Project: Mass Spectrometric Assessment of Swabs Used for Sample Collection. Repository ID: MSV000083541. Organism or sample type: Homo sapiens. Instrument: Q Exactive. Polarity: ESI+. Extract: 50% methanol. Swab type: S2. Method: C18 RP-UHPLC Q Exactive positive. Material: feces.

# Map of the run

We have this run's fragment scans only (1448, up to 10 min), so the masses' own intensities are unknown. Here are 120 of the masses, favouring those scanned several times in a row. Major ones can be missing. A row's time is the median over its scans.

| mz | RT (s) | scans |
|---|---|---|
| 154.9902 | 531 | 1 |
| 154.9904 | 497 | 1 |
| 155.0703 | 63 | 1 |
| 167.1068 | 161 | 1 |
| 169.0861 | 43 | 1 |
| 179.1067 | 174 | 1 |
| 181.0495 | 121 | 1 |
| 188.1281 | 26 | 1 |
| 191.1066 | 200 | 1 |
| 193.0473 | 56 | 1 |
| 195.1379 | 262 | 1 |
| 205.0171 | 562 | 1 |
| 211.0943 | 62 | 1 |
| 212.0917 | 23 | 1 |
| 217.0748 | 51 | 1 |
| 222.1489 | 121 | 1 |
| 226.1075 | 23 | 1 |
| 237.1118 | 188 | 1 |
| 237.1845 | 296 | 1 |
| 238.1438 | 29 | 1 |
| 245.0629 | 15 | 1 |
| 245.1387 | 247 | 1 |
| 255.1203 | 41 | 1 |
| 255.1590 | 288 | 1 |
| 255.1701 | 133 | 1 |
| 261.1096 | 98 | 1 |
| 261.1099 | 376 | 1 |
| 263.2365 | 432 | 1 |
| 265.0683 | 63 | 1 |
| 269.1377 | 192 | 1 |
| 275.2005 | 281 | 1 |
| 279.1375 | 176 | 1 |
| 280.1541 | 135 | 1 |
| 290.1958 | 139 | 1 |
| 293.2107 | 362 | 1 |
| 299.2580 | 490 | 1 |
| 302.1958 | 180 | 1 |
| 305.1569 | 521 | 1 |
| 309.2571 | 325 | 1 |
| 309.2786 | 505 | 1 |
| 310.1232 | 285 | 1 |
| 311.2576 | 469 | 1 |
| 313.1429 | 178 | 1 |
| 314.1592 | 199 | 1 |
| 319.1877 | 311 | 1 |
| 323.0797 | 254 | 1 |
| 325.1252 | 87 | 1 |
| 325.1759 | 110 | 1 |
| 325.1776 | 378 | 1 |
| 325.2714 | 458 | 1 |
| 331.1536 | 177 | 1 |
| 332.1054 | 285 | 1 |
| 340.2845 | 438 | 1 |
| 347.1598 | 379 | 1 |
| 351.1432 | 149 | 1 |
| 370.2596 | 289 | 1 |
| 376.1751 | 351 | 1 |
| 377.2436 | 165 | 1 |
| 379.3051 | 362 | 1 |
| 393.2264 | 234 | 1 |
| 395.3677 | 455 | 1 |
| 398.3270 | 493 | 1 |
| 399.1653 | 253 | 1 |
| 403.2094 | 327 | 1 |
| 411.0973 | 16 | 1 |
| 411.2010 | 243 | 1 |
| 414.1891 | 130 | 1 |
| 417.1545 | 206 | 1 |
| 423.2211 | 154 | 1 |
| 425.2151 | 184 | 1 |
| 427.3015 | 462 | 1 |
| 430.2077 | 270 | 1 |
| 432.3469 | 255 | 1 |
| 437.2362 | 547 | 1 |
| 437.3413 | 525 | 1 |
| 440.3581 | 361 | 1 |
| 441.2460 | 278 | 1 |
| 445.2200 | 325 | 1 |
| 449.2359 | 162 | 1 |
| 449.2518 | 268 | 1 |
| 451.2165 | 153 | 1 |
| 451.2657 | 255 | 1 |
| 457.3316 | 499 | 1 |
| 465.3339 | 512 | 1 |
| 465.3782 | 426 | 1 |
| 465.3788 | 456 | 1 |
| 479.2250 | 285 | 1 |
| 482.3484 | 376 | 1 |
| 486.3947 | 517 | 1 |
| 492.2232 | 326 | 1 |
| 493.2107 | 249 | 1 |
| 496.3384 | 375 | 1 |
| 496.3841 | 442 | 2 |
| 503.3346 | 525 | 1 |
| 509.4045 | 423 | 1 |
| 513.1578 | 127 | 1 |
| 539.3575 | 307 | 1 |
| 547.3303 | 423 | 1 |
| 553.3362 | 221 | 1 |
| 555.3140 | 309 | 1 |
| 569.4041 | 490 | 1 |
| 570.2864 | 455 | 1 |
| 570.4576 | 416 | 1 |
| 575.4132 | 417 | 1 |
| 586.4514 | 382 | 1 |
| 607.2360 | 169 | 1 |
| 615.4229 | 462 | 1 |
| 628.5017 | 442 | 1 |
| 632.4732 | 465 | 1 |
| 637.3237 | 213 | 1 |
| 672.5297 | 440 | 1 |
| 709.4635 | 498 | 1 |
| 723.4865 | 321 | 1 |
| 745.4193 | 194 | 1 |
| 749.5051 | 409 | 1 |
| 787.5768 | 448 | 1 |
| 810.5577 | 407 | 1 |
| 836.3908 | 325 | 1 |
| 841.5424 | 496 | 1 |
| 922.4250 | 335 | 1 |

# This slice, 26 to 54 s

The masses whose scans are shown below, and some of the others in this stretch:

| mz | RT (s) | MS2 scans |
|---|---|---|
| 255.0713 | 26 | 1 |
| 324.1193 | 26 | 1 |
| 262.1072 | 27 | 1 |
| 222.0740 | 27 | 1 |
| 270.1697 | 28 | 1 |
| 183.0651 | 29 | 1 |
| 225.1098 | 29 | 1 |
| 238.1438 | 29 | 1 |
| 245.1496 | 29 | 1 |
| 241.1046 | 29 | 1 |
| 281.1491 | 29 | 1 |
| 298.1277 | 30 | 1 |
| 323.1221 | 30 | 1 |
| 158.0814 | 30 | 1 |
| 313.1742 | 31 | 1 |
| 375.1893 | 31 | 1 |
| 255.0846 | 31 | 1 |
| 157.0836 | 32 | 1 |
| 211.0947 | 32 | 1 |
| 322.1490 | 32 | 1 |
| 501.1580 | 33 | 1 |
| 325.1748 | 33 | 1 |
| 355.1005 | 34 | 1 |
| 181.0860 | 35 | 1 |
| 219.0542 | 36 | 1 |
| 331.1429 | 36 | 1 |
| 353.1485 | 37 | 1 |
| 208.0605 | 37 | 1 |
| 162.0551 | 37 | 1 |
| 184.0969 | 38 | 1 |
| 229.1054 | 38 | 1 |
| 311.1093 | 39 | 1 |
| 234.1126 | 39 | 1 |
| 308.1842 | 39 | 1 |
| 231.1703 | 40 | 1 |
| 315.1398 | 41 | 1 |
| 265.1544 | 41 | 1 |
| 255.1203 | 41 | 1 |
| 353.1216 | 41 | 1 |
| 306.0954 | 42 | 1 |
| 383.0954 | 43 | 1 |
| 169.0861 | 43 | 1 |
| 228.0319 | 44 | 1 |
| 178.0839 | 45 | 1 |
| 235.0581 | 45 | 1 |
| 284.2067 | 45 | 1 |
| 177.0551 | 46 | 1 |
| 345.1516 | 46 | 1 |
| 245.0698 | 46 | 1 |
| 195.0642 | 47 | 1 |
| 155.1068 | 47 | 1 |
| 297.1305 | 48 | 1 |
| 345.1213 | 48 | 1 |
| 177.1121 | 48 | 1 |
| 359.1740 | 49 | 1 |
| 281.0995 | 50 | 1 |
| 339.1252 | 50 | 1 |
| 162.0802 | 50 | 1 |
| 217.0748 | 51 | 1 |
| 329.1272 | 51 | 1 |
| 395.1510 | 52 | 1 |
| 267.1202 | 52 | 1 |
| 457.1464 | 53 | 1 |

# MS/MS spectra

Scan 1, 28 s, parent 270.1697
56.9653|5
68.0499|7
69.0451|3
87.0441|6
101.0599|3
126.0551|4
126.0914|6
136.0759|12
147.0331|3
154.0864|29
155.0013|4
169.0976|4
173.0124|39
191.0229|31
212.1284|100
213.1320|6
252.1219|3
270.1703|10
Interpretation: By mass alone: 154.0864 C8H12NO2+, 136.0759 C8H10NO+, 126.0914 C7H12NO+, 87.0441 C4H7O2+, 68.0499 C4H6N+.

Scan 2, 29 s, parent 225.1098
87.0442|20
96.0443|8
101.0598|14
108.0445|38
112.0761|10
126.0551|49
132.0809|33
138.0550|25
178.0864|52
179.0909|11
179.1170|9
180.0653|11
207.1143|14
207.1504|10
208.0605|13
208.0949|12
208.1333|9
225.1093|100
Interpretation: By mass alone: 132.0809 C9H10N+, 101.0598 C5H9O2+, 87.0442 C4H7O2+.

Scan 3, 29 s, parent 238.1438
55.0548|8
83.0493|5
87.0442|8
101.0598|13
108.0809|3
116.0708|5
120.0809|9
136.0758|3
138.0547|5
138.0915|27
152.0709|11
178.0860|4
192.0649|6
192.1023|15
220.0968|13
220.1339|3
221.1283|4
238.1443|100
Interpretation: Assigned ions: 192.1023 C11H14NO2+, 138.0915 C8H12NO+, 101.0598 C5H9O2+. C13H20NO3+; most likely C13H19NO3 as [M+H]+. No structure assigned. Estimated probability 0.79.
Structure candidates for C13H19NO3 [M+H]+, most likely first:
- 7-Angelylretronecine, CC=C(C)C(=O)OC1CCN2CC=C(CO)C12 (0.28)
- CC=C(C)C(=O)OCC1=CCC2CCC(O)N12 (0.06)
- CC=C(C)C(=O)OCC1=CCN2CC(O)CC12 (0.04)
- other (0.62)

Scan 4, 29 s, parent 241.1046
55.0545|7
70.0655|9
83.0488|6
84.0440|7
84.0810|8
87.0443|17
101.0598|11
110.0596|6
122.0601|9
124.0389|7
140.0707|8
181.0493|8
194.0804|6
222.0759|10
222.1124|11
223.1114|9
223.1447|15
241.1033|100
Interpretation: By mass alone: 122.0601 C7H8NO+, 101.0598 C5H9O2+, 87.0443 C4H7O2+, 84.0810 C5H10N+, 70.0655 C4H8N+.

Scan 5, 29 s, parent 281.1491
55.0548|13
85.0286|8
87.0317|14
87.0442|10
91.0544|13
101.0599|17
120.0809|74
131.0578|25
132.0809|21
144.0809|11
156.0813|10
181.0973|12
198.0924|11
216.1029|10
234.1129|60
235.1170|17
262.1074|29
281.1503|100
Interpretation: C14H21N2O4+; most likely C14H20N2O4 as [M+H]+. No structure assigned. This scan alone may not settle the call. Estimated probability 0.78.
Structure candidates for C14H20N2O4 [M+H]+, most likely first:
- Val-Tyr, CC(C)C(N)C(=O)NC(Cc1ccc(O)cc1)C(=O)O (0.12)
- Tyrosyl-Valine, CC(C)C(NC(=O)C(N)Cc1ccc(O)cc1)C(=O)O (0.03)
- other (0.85)

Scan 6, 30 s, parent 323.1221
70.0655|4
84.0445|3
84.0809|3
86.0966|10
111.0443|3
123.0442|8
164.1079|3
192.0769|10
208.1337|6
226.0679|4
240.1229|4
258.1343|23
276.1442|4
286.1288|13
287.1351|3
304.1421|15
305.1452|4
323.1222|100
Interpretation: By mass alone: 123.0442 C7H7O2+, 111.0443 C6H7O2+, 86.0966 C5H12N+, 84.0809 C5H10N+, 70.0655 C4H8N+.

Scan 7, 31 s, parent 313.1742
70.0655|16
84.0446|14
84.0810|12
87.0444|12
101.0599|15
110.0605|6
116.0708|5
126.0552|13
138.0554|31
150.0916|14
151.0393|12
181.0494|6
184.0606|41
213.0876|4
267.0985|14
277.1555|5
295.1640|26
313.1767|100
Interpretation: Neutral losses: H2O to 295.1640. By mass alone: 150.0916 C9H12NO+, 126.0552 C6H8NO2+, 101.0599 C5H9O2+, 84.0446 C4H6NO+, 70.0655 C4H8N+.

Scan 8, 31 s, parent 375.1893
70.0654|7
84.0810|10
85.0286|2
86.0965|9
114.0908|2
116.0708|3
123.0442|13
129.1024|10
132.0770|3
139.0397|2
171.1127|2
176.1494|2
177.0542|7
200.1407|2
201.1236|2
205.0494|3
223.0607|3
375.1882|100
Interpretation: By mass alone: 129.1024 C6H13N2O+, 123.0442 C7H7O2+, 86.0965 C5H12N+, 84.0810 C5H10N+, 70.0654 C4H8N+.

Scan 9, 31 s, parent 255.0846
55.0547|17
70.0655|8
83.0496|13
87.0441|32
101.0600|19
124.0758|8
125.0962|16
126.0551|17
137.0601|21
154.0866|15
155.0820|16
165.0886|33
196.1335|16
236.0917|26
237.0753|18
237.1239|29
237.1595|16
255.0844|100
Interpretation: Neutral losses: H2O to 237.0753. By mass alone: 126.0551 C6H8NO2+, 125.0962 C8H13O+, 101.0600 C5H9O2+, 87.0441 C4H7O2+, 55.0547 C4H7+.

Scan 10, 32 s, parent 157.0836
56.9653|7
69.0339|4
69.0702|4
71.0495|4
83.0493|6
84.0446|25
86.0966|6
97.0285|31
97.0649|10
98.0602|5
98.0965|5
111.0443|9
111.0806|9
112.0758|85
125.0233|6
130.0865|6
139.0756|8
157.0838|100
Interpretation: Best ion formula, uncertain: C6H14NaO3+. This scan alone may not settle the call. Much of the strong signal is not assigned to this ion.

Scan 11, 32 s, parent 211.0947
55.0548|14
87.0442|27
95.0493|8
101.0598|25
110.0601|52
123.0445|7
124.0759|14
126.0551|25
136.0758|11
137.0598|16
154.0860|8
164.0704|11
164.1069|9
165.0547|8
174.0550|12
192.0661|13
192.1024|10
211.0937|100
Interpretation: By mass alone: 136.0758 C8H10NO+, 101.0598 C5H9O2+, 95.0493 C6H7O+, 87.0442 C4H7O2+, 55.0548 C4H7+.

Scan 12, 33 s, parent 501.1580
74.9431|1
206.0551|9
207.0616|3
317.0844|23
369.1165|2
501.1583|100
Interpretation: Assigned product ions: 369.1165 C15H22NaO9+, 317.0844 C11H18NaO9+. Tentatively COc1cc(OC)c(OC2OC(COC3OCC(O)(CO)C3O)C(O)C(O)C2O)c(OC)c1 or a related isomer (C20H30O13, [M+Na]+). Estimated probability 0.50. Likely class: Organooxygen compounds.

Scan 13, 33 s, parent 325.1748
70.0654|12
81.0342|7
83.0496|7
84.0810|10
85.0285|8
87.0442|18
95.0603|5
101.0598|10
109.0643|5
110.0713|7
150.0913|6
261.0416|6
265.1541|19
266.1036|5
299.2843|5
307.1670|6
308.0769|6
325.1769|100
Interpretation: Tentative formulas, best first: C16H25N2O5+, score 0.83. If right, neutral C16H24N2O5, [M+H]+. Neutral losses: C2H4O2 to 265.1541. By mass alone: 101.0598 C5H9O2+, 87.0442 C4H7O2+, 85.0285 C4H5O2+, 84.0810 C5H10N+, 70.0654 C4H8N+.

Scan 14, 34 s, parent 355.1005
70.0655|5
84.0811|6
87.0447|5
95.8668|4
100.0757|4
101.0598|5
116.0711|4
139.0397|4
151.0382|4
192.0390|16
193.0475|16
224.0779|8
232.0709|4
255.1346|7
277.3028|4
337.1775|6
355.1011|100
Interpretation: Neutral losses: C6H10O5 to 193.0475. By mass alone: 116.0711 C5H10NO2+, 101.0598 C5H9O2+, 87.0447 C4H7O2+, 84.0811 C5H10N+, 70.0655 C4H8N+.

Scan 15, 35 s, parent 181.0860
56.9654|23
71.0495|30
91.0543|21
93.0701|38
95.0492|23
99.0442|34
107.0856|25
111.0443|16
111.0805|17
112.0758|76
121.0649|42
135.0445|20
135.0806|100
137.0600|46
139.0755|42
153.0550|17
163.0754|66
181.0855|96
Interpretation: C10H13O3+; most likely C10H12O3 as [M+H]+. No structure assigned. This scan alone may not settle the call. Estimated probability 0.70.
Structure candidates for C10H12O3 [M+H]+, most likely first:
- Coniferyl alcohol, COc1cc(C=CCO)ccc1O (0.05)
- other (0.95)

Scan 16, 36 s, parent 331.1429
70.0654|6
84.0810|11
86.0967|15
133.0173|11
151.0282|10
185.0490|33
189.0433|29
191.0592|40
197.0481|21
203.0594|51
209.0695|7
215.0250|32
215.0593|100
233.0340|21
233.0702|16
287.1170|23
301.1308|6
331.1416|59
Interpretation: Tentative formulas, best first: C13H23N4O4S+, score 0.15. By mass alone: 86.0967 C5H12N+, 84.0810 C5H10N+, 70.0654 C4H8N+.

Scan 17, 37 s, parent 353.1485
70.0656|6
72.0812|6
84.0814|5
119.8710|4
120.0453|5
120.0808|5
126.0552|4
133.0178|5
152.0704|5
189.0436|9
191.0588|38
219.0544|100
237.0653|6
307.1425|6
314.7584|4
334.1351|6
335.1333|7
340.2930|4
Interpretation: By mass alone: 84.0814 C5H10N+, 72.0812 C4H10N+, 70.0656 C4H8N+.

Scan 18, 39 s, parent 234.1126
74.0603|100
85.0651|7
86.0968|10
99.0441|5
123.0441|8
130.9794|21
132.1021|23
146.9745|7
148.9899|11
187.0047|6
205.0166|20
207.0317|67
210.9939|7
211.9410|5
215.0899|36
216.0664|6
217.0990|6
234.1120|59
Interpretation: Best ion formula, uncertain: C13H16NO3+.

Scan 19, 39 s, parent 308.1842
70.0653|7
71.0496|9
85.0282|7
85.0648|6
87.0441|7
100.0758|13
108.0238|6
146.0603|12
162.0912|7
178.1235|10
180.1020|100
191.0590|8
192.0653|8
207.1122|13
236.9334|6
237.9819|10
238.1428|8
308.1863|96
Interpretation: Tentative formulas, best first: C17H26NO4+, score 0.10. By mass alone: 100.0758 C5H10NO+, 87.0441 C4H7O2+, 85.0282 C4H5O2+, 71.0496 C4H7O+, 70.0653 C4H8N+.

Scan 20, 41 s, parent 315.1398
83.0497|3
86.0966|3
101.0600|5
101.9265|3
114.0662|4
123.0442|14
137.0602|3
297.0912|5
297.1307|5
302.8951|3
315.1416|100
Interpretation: Neutral losses: H2O to 297.1307. By mass alone: 123.0442 C7H7O2+, 114.0662 C4H8N3O+, 101.0600 C5H9O2+, 86.0966 C5H12N+, 83.0497 C5H7O+.

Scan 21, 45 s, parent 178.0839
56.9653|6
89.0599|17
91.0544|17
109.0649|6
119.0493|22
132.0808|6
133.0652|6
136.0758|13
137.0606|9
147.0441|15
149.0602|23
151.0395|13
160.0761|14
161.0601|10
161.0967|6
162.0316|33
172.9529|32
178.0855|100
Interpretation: By mass alone: 136.0758 C8H10NO+, 109.0649 C7H9O+, 89.0599 C4H9O2+.

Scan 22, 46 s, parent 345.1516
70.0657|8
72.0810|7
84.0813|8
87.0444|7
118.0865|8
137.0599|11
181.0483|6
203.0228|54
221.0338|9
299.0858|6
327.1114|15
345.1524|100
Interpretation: By mass alone: 118.0865 C5H12NO2+, 87.0444 C4H7O2+, 84.0813 C5H10N+, 72.0810 C4H10N+, 70.0657 C4H8N+.

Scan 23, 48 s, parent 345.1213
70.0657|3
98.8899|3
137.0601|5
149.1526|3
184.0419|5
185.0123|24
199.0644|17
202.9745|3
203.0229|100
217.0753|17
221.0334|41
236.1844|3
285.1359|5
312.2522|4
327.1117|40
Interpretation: Tentative formulas, best first: C12H27O7P2+, score 0.68. If right, neutral C12H26O7P2, [M+H]+. Neutral losses: H2O to 327.1117, C6H10O4 to 199.0644.

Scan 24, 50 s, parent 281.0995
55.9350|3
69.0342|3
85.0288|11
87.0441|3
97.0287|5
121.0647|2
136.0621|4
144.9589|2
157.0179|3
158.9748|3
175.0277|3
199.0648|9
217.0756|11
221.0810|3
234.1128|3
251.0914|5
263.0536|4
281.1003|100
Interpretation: By mass alone: 136.0621 C5H6N5+, 97.0287 C5H5O2+, 87.0441 C4H7O2+, 85.0288 C4H5O2+, 69.0342 C4H5O+.

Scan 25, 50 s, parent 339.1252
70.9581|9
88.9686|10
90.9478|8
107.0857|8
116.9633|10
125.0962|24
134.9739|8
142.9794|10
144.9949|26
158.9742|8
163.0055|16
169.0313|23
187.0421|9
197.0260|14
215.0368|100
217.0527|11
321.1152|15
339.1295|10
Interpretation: Probably not a sample metabolite as such: iron adduct ion, FeC16H27O4+. Estimated probability 0.82.

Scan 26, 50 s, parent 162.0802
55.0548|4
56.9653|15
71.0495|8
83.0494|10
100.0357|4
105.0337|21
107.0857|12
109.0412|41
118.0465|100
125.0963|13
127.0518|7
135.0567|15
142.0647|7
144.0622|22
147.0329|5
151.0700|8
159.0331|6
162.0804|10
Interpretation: Unknown.

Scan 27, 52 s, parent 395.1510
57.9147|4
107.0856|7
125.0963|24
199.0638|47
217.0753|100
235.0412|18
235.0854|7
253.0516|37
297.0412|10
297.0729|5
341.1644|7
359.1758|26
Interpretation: Neutral losses: HCl to 359.1758. By mass alone: 125.0963 C8H13O+, 107.0856 C8H11+.

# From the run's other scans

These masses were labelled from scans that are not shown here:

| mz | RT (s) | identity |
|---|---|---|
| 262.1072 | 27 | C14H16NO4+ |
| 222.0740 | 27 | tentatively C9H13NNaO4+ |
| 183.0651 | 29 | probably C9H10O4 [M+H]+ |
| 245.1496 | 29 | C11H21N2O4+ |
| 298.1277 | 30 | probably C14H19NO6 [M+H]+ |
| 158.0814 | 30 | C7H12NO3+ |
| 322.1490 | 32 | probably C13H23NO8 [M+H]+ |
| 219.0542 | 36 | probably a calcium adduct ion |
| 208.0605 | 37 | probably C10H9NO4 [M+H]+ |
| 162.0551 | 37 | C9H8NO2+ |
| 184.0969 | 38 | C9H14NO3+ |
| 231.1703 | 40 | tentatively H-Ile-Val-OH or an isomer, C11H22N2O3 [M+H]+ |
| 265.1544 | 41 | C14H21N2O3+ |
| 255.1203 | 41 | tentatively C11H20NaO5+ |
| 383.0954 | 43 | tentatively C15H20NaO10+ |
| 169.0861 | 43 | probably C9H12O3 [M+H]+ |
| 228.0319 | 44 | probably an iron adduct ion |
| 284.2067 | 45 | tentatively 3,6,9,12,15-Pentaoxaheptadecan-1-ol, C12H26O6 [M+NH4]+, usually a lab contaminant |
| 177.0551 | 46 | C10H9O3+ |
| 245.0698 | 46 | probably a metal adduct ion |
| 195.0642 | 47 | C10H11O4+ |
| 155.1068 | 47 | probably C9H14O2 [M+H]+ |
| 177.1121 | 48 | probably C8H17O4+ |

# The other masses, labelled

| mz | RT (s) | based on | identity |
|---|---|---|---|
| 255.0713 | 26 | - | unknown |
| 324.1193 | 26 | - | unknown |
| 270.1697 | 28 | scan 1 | unknown |
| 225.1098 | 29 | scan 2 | unknown |
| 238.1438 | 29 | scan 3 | probably C13H19NO3 [M+H]+ |
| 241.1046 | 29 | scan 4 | unknown |
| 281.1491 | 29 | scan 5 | probably C14H20N2O4 [M+H]+ |
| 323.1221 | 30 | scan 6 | unknown |
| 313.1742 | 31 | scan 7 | unknown |
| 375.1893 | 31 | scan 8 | unknown |
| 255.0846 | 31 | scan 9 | unknown |
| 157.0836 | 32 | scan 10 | tentatively C6H14NaO3+ (the spectrum may be mixed) |
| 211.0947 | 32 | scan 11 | unknown |
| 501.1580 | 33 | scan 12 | tentatively COc1cc(OC)c(OC2OC(COC3OCC(O)(CO)C3O)C(O)C(O)C2O)c(OC)c1 or an isomer, C20H30O13 [M+Na]+ |
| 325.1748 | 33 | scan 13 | unknown |
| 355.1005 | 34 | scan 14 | unknown |
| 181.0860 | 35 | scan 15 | probably C10H12O3 [M+H]+ |
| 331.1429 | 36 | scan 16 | unknown |
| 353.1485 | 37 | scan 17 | unknown |
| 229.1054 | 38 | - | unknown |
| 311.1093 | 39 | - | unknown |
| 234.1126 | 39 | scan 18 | tentatively C13H16NO3+ |
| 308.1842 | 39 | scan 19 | unknown |
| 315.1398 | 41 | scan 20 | unknown |
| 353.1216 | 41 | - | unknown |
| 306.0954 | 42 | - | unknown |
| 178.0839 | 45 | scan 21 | unknown |
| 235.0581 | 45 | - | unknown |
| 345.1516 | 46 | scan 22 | unknown |
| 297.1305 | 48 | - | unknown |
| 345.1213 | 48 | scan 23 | unknown |
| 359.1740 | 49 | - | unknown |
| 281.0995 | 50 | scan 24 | unknown |
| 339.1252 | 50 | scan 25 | probably an iron adduct ion |
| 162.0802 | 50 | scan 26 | unknown |
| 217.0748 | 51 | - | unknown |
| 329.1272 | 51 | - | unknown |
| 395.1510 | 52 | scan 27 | unknown |
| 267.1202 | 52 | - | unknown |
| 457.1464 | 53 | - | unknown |